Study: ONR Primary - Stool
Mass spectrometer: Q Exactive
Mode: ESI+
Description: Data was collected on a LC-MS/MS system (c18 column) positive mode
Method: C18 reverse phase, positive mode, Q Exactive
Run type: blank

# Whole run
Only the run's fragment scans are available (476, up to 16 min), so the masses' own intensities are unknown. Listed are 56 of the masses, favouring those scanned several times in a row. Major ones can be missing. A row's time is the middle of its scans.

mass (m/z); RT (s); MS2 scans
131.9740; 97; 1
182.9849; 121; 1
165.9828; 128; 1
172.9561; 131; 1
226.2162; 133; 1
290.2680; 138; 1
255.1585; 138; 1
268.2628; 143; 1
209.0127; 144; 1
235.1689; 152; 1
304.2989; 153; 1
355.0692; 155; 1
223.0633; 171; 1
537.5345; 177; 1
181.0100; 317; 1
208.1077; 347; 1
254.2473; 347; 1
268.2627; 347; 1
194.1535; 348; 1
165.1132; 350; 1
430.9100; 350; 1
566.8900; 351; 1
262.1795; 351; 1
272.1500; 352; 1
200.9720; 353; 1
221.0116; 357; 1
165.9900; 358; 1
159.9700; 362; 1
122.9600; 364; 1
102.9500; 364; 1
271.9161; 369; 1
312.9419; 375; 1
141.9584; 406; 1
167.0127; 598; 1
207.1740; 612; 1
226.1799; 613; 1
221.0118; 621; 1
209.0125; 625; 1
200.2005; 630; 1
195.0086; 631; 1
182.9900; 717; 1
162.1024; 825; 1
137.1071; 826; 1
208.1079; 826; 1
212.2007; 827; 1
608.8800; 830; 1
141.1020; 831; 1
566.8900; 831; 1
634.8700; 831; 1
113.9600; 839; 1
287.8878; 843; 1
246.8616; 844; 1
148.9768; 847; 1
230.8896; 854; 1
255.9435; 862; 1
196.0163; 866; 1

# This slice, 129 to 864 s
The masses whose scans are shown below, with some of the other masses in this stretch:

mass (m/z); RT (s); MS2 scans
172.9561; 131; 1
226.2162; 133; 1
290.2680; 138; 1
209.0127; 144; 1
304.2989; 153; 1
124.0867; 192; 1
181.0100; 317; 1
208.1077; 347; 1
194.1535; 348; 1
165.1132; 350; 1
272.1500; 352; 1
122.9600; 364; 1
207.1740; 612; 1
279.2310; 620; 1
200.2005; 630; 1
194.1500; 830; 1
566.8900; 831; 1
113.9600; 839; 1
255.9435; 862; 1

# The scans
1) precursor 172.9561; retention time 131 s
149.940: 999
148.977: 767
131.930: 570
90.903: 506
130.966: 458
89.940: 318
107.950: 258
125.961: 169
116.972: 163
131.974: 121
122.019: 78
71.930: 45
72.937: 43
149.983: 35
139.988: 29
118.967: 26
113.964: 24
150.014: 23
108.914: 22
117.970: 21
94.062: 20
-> Likely inorganic or metal-containing ion. Confidence 0.80.

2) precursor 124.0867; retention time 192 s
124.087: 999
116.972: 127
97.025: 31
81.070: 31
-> Ion C6H10N3+, likely [M+H]+ of C6H9N3; structure open.

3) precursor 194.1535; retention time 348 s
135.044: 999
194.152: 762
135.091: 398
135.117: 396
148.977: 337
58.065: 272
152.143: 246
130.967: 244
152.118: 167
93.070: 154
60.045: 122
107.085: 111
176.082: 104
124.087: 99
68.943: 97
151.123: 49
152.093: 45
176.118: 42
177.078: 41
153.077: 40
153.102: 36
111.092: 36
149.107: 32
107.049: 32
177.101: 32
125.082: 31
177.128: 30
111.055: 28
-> Losses from the precursor: C2H2O to 152.143. Assigned ions: 135.117 C10H15+, 58.065 C3H8N+. Ion C12H20NO+, likely [M+H]+ of C12H19NO; structure open.

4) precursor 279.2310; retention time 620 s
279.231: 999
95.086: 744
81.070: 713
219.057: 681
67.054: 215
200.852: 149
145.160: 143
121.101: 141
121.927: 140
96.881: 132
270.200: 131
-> Tentatively the lipid FA 18:3 (C18H30O2, [M+H]+). Confidence 0.56.

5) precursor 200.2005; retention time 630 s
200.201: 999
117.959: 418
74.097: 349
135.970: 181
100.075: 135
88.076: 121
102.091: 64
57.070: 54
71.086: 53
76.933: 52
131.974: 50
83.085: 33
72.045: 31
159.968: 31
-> Fragment formulas: 102.091 C5H12NO+, 100.075 C5H10NO+, 88.076 C4H10NO+, 74.097 C4H12N+, 71.086 C5H11+, 57.070 C4H9+. Ion C12H26NO+, likely [M+H]+ of C12H25NO; structure open. Confidence 0.98. Likely class: Fatty Acyls.
Candidates for C12H25NO [M+H]+, with the chance of each:
N,N-diethyloctanamide, CCCCCCCC(=O)N(CC)CC: 0.09
Dodecanamide, CCCCCCCCCCCC(N)=O: 0.07
none of these: 0.84

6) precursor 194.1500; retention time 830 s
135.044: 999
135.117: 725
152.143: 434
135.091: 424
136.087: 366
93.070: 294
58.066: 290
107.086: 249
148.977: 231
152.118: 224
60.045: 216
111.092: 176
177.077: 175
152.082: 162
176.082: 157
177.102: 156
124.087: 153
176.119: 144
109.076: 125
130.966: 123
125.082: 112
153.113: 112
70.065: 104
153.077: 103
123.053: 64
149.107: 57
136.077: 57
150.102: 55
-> Formula: undetermined. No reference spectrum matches.

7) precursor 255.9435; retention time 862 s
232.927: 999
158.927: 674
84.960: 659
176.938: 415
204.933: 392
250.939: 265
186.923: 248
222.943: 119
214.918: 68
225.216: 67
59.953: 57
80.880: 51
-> Likely inorganic or metal-containing ion. Confidence 0.80.

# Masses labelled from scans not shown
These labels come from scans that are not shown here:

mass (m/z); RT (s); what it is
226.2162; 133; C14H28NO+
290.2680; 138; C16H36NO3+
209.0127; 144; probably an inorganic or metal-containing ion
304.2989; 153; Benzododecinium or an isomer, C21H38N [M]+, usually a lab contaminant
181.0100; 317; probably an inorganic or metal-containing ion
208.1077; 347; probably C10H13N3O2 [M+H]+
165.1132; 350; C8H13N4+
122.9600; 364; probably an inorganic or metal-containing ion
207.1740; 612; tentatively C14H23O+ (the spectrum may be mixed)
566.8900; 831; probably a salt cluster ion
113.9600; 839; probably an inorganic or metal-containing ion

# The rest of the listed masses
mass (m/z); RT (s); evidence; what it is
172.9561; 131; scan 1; probably an inorganic or metal-containing ion
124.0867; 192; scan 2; probably C6H9N3 [M+H]+
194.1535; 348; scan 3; probably C12H19NO [M+H]+
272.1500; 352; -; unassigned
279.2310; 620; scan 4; tentatively FA 18:3, C18H30O2 [M+H]+
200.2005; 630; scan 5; probably C12H25NO [M+H]+
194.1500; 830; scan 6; unassigned
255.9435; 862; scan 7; probably an inorganic or metal-containing ion